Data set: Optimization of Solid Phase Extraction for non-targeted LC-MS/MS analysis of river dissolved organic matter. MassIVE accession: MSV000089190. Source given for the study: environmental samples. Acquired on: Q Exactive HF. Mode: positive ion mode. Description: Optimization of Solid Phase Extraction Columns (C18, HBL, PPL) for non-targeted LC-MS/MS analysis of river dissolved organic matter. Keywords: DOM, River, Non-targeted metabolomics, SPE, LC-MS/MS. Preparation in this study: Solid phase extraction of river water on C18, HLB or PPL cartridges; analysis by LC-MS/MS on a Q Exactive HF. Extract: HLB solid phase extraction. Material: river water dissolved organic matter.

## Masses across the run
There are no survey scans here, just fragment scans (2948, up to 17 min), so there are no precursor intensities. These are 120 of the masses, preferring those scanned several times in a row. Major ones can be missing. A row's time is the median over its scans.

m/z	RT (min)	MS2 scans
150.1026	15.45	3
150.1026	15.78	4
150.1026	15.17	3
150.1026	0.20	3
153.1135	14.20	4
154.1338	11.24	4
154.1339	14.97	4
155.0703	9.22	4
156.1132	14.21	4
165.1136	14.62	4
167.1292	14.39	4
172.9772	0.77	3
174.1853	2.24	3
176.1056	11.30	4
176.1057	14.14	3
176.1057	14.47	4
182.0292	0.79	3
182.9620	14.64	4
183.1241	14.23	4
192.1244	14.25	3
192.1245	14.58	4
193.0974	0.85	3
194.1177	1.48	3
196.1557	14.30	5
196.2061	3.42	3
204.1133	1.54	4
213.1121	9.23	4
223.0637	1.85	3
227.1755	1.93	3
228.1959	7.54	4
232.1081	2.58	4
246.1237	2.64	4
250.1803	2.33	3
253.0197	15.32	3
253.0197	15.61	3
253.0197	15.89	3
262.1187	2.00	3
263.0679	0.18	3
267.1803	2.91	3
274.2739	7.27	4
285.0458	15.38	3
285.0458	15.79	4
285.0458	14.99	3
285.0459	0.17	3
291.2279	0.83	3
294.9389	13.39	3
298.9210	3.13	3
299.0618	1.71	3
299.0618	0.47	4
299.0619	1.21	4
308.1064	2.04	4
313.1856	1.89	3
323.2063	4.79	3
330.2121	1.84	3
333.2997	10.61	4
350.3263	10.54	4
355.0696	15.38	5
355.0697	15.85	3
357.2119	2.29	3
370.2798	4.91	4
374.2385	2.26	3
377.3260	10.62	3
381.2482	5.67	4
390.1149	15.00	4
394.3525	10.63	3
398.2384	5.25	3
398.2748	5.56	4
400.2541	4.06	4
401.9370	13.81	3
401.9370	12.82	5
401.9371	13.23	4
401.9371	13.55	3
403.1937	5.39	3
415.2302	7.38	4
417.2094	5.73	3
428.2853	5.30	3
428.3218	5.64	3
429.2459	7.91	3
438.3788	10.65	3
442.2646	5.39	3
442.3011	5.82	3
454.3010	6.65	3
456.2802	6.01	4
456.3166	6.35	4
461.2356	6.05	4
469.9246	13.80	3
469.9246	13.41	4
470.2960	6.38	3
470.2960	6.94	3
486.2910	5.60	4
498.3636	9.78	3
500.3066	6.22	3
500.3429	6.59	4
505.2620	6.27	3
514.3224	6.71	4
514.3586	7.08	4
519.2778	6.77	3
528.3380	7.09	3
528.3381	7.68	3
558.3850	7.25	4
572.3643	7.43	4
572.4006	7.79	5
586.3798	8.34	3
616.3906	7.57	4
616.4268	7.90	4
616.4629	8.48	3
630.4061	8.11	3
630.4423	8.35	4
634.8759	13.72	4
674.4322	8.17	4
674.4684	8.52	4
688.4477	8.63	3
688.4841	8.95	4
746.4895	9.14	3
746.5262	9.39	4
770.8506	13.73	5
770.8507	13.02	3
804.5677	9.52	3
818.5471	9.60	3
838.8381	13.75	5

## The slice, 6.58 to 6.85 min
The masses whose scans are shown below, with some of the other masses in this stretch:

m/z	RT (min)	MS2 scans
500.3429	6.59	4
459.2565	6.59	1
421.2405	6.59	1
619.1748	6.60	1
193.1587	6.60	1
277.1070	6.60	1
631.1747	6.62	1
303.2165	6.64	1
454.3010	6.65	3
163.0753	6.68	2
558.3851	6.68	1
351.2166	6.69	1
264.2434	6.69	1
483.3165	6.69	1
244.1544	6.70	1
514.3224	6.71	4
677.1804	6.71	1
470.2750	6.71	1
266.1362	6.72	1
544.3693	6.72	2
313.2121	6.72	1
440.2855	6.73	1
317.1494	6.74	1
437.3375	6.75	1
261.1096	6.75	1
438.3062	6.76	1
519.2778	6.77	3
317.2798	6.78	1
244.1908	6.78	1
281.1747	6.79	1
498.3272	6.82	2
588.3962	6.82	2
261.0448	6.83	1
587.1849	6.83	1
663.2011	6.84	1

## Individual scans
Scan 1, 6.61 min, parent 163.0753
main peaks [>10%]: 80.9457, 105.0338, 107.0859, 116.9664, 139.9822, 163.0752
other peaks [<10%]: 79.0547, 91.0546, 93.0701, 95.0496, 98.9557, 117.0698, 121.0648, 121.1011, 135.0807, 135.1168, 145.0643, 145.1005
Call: Composition C10H11O2+; not identified further. (p = 1.00).
Fragment ions: 93.0701: C7H9+ loss of C3H2O2; 105.0338: C7H5O+ loss of C3H6O; 107.0859: C8H11+ loss of C2O2; 117.0698: C9H9+ loss of CH2O2; 121.0648: C8H9O+ loss of C2H2O; 135.0807: C9H11O+ loss of CO; 145.0643: C10H9O+ loss of H2O; 163.0752: C10H11O2+ precursor
Possible structures for C10H10O2 [M+H]+ (probability): 0.37 Allyl benzoate, C=CCOC(=O)c1ccccc1; 0.05 Benzoylacetone, CC(=O)CC(=O)c1ccccc1; 0.58 something else

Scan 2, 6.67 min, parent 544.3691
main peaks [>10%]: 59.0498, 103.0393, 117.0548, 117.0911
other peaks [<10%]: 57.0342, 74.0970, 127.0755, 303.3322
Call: Tentative composition C25H54NO11+. (p = 0.66).
Fragment ions: 59.0498: C3H7O+; 103.0393: C4H7O3+; 117.0548: C5H9O3+; 117.0911: C6H13O2+

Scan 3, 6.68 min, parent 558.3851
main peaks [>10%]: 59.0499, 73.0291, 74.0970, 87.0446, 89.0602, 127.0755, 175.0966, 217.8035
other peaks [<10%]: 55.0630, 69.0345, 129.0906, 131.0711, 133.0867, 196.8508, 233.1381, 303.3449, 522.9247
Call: Ion C26H56NO11+, likely [M+NH4]+ of C26H52O11; structure open. (p = 0.95).
Fragment ions: 59.0499: C3H7O+; 69.0345: C4H5O+; 73.0291: C3H5O2+; 87.0446: C4H7O2+; 89.0602: C4H9O2+; 127.0755: C7H11O2+; 129.0906: C7H13O2+; 131.0711: C6H11O3+; 133.0867: C6H13O3+; 175.0966: C8H15O4+; 233.1381: C11H21O5+

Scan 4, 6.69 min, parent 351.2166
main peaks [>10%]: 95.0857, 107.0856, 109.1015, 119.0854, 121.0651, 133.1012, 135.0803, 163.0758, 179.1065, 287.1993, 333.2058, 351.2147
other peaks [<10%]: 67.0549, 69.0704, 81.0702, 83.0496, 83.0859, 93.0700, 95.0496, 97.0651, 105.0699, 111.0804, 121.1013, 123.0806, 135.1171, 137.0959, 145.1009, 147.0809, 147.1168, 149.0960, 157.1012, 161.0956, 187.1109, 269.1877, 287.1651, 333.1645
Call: Ion C20H31O5+, likely [M+H]+ of C20H30O5; structure open. (p = 0.82).
Fragment ions: 67.0549: C5H7+; 69.0704: C5H9+; 81.0702: C6H9+; 83.0496: C5H7O+; 83.0859: C6H11+; 93.0700: C7H9+; 95.0496: C6H7O+; 95.0857: C7H11+; 97.0651: C6H9O+; 105.0699: C8H9+; 107.0856: C8H11+; 109.1015: C8H13+; 111.0804: C7H11O+; 119.0854: C9H11+; 121.0651: C8H9O+; 121.1013: C9H13+; 123.0806: C8H11O+; 133.1012: C10H13+; 135.0803: C9H11O+; 135.1171: C10H15+; 137.0959: C9H13O+; 145.1009: C11H13+; 147.0809: C10H11O+; 147.1168: C11H15+; 149.0960: C10H13O+; 157.1012: C12H13+ loss of C8H18O5; 161.0956: C11H13O+ loss of C9H18O4; 163.0758: C10H11O2+ loss of C10H20O3; 179.1065: C11H15O2+ loss of C9H16O3; 287.1651: C18H23O3+; 333.2058: C20H29O4+ loss of H2O; 351.2147: C20H31O5+ precursor
Possible structures for C20H30O5 [M+H]+ (probability): 0.24 Chalcolactone, CC1CC(C)C(O)C(C)C(=O)CC(=O)OC(C)C(C)C=CC=CC1=O; 0.76 something else

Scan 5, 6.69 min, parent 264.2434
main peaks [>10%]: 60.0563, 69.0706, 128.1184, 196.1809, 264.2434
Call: Ion C16H30N3+, likely [M+H]+ of C16H29N3; structure open. (p = 0.95).
Fragment ions: 69.0706: C5H9+ loss of C11H21N3; 128.1184: C6H14N3+ loss of C10H16; 196.1809: C11H22N3+ loss of C5H8; 264.2434: C16H30N3+ precursor
Possible structures for C16H29N3 [M+H]+ (probability): 0.15 1,2,3-tris(3-methylbut-2-enyl)guanidine, CC(C)=CCN=C(NCC=C(C)C)NCC=C(C)C; 0.04 CC(C)=CCNC(=N)N(CC=C(C)C)CC=C(C)C (in silico); 0.81 something else

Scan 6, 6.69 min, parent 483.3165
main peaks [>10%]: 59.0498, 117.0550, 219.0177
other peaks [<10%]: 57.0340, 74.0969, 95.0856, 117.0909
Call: Tentative composition C23H47O10+. (p = 0.57).
Fragment ions: 57.0340: C3H5O+; 59.0498: C3H7O+; 117.0550: C5H9O3+; 117.0909: C6H13O2+
Possible structures for C23H46O10 [M+H]+ (probability): 0.09 CC(CO)OCC(C)OCC(C)OCC(C)OCC(C)OCC(C)OCC(C)OCC(=O)O (in silico); 0.03 CC(O)COC(C)COC(C)COC(C)COC(C)COC(C)COC(C)COCC(=O)O (in silico); 0.88 something else

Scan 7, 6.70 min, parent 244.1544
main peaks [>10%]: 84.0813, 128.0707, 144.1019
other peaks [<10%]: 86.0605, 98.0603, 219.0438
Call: Composition C12H22NO4+; not identified further. (p = 1.00).
Fragment ions: 84.0813: C5H10N+ loss of C7H12O4; 86.0605: C4H8NO+ loss of C8H14O3; 98.0603: C5H8NO+ loss of C7H14O3; 128.0707: C6H10NO2+ loss of C6H12O2; 144.1019: C7H14NO2+ loss of C5H8O2

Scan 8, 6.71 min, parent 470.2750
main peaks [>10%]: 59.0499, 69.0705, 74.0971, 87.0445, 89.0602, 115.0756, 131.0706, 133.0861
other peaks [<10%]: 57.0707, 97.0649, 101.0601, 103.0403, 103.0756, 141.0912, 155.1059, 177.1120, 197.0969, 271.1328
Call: Tentative composition C24H40NO8+. (p = 0.51).
Fragment ions: 57.0707: C4H9+; 59.0499: C3H7O+; 69.0705: C5H9+; 74.0971: C4H12N+; 87.0445: C4H7O2+; 89.0602: C4H9O2+; 97.0649: C6H9O+; 101.0601: C5H9O2+; 103.0756: C5H11O2+; 115.0756: C6H11O2+; 131.0706: C6H11O3+; 133.0861: C6H13O3+; 141.0912: C8H13O2+; 177.1120: C8H17O4+; 197.0969: C14H13O+

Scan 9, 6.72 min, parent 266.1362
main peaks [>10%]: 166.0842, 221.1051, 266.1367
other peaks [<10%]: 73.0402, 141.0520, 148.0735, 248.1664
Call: Tentatively Icaridin acid, CCC(C)OC(=O)N1CCCCC1CC(=O)O or a related isomer (C12H21NO4, [M+Na]+). (p = 0.55).
Fragment ions: 141.0520: C5H10NaO3+ loss of C7H11NO; 148.0735: C7H11NNaO+ loss of C5H10O3; 166.0842: C7H13NNaO2+ loss of C5H8O2; 266.1367: C12H21NNaO4+ precursor

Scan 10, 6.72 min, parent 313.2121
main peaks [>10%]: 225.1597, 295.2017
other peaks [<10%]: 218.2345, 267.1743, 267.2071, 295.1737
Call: Composition C16H29N2O4+; not identified further. (p = 0.98).
Fragment ions: 225.1597: C12H21N2O2+ loss of C4H8O2; 267.2071: C15H27N2O2+ loss of CH2O2; 295.2017: C16H27N2O3+ loss of H2O

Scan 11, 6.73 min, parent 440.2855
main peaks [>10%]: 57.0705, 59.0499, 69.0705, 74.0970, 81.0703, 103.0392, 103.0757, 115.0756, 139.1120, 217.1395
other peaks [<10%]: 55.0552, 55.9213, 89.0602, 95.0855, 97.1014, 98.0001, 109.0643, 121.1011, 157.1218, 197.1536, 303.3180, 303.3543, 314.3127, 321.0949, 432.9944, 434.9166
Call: Fragments with one fitting formula: 139.1120 C9H15O+, 121.1011 C9H13+, 115.0756 C6H11O2+, 103.0757 C5H11O2+, 103.0392 C4H7O3+, 97.1014 C7H13+, 95.0855 C7H11+, 89.0602 C4H9O2+, 81.0703 C6H9+, 74.0970 C4H12N+, 69.0705 C5H9+. No confident formula. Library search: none.

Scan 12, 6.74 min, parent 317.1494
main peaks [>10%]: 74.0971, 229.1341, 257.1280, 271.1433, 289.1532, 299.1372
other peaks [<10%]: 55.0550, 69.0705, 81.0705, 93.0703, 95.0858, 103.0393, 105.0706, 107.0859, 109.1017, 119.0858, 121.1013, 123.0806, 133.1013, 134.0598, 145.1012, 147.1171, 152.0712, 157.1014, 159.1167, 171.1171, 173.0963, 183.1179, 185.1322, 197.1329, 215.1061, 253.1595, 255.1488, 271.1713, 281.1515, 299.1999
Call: Composition C17H21N2O4+; not identified further. (p = 0.99).
Fragment ions: 55.0550: C4H7+; 69.0705: C5H9+; 74.0971: C4H12N+; 81.0705: C6H9+; 93.0703: C7H9+; 95.0858: C7H11+; 103.0393: C4H7O3+; 105.0706: C8H9+; 107.0859: C8H11+; 109.1017: C8H13+; 119.0858: C9H11+ loss of C8H10N2O4; 121.1013: C9H13+ loss of C8H8N2O4; 123.0806: C8H11O+ loss of C9H10N2O3; 133.1013: C10H13+ loss of C7H8N2O4; 134.0598: C8H8NO+ loss of C9H13NO3; 145.1012: C11H13+ loss of C6H8N2O4; 147.1171: C11H15+ loss of C6H6N2O4; 152.0712: C8H10NO2+ loss of C9H11NO2; 157.1014: C12H13+ loss of C5H8N2O4; 159.1167: C12H15+ loss of C5H6N2O4; 171.1171: C13H15+ loss of C4H6N2O4; 173.0963: C12H13O+ loss of C5H8N2O3; 183.1179: C14H15+ loss of C3H6N2O4; 185.1322: C14H17+ loss of C3H4N2O4; 197.1329: C15H17+ loss of C2H4N2O4; 215.1061: C14H15O2+ loss of C3H6N2O2; 229.1341: C14H17N2O+ loss of C3H4O3; 255.1488: C16H19N2O+ loss of CH2O3; 257.1280: C15H17N2O2+ loss of C2H4O2

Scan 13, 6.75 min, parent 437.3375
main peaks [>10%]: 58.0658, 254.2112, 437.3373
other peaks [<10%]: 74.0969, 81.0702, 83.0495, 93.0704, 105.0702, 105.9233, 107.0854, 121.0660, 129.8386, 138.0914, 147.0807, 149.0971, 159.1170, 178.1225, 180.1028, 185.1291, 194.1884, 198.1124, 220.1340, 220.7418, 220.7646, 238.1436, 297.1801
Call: Ion C25H45N2O4+, likely [M+H]+ of C25H44N2O4; structure open. (p = 0.90).
Fragment ions: 58.0658: C3H8N+; 74.0969: C4H12N+; 81.0702: C6H9+; 83.0495: C5H7O+; 93.0704: C7H9+; 105.0702: C8H9+; 107.0854: C8H11+; 121.0660: C8H9O+; 138.0914: C8H12NO+; 147.0807: C10H11O+; 149.0971: C10H13O+; 159.1170: C12H15+; 178.1225: C11H16NO+; 180.1028: C10H14NO2+; 185.1291: C9H17N2O2+; 198.1124: C10H16NO3+; 220.1340: C13H18NO2+; 238.1436: C13H20NO3+ loss of C12H25NO; 254.2112: C15H28NO2+ loss of C10H17NO2; 437.3373: C25H45N2O4+ precursor
Possible structures for C25H44N2O4 [M+H]+ (probability): 0.44 CC1(C)CC2(CC(C)(C)N1)OC1(CCCCCCCCCCC1)N(CCC(=O)O)C2=O; 0.56 something else

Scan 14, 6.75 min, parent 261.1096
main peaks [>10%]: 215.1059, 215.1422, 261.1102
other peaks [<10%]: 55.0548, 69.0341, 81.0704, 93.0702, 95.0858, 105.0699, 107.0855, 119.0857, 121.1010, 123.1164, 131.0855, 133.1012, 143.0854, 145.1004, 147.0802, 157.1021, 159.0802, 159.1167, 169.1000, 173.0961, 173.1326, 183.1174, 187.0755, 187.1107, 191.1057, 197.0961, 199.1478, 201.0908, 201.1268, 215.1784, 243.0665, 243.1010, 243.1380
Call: Ion C13H18NaO4+, likely [M+Na]+ of C13H18O4; structure open. This scan alone may not settle the call. (p = 0.83).
Fragment ions: 55.0548: C4H7+; 69.0341: C4H5O+ loss of C9H13NaO3; 81.0704: C6H9+ loss of C7H9NaO4; 93.0702: C7H9+ loss of C6H9NaO4; 95.0858: C7H11+ loss of C6H7NaO4; 105.0699: C8H9+ loss of C5H9NaO4; 107.0855: C8H11+ loss of C5H7NaO4; 119.0857: C9H11+ loss of C4H7NaO4; 121.1010: C9H13+ loss of C4H5NaO4; 123.1164: C9H15+ loss of C4H3NaO4; 131.0855: C10H11+ loss of C3H7NaO4; 133.1012: C10H13+ loss of C3H5NaO4; 143.0854: C11H11+; 147.0802: C10H11O+ loss of C3H7NaO3; 157.1021: C12H13+; 159.0802: C11H11O+; 159.1167: C12H15+ loss of CH3NaO4; 173.0961: C12H13O+; 187.0755: C12H11O2+; 201.0908: C13H13O2+; 261.1102: C13H18NaO4+ precursor

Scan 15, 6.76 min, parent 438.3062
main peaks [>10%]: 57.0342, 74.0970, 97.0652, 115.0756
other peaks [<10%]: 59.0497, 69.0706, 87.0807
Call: Precursor ion composition C21H44NO8+; no structure assigned.
Fragment ions: 57.0342: C3H5O+; 59.0497: C3H7O+; 69.0706: C5H9+; 97.0652: C6H9O+; 115.0756: C6H11O2+

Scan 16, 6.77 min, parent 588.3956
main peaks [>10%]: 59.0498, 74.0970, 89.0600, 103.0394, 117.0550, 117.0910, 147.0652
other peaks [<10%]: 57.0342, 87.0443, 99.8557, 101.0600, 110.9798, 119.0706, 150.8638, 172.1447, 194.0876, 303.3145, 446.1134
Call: Ion C27H58NO12+, likely [M+NH4]+ of C27H54O12; structure open. (p = 0.95). Likely class: Carboxylic acids and derivatives.
Fragment ions: 57.0342: C3H5O+; 59.0498: C3H7O+; 87.0443: C4H7O2+; 89.0600: C4H9O2+; 101.0600: C5H9O2+; 103.0394: C4H7O3+; 117.0550: C5H9O3+; 117.0910: C6H13O2+; 119.0706: C5H11O3+; 147.0652: C6H11O4+

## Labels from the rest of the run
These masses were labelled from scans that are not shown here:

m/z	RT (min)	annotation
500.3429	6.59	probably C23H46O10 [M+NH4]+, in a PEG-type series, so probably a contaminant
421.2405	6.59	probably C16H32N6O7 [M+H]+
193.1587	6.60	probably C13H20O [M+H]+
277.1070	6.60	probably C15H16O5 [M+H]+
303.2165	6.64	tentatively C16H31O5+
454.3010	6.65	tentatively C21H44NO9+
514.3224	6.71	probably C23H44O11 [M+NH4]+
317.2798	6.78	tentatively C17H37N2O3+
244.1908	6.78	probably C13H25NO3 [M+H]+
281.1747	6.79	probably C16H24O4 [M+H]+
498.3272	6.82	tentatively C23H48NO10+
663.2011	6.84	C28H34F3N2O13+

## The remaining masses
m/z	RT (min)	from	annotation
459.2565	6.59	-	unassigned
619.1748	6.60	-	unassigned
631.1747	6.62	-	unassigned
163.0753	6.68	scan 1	C10H11O2+
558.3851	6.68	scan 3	probably C26H52O11 [M+NH4]+
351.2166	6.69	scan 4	probably C20H30O5 [M+H]+
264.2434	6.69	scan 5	probably C16H29N3 [M+H]+
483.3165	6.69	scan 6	tentatively C23H47O10+
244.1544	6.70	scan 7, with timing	probably [M+H]+ of the molecule that gives 266.1362 (tentatively Icaridin acid or an isomer)
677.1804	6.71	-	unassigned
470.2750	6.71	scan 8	tentatively C24H40NO8+
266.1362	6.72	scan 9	tentatively Icaridin acid or an isomer, C12H21NO4 [M+Na]+
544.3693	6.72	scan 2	tentatively C25H54NO11+, in a PEG-type series, so probably a contaminant
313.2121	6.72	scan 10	C16H29N2O4+
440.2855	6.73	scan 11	unassigned
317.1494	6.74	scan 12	C17H21N2O4+
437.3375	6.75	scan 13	probably C25H44N2O4 [M+H]+
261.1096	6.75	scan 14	probably C13H18O4 [M+Na]+
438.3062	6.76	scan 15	C21H44NO8+
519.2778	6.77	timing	probably [M+Na]+ of the molecule that gives 514.3224 (C23H44O11)
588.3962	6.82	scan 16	probably C27H54O12 [M+NH4]+, in a PEG-type series, so probably a contaminant
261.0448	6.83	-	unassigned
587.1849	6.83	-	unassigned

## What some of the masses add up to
- At 6.71 min, 2 masses probably come from one molecule, C23H44O11: 514.3224 [M+NH4]+ and 519.2778 [M+Na]+.
- At 6.72 min, 2 masses probably come from one molecule, tentatively Icaridin acid or an isomer (C12H21NO4): 266.1362 [M+Na]+ and 244.1544 [M+H]+.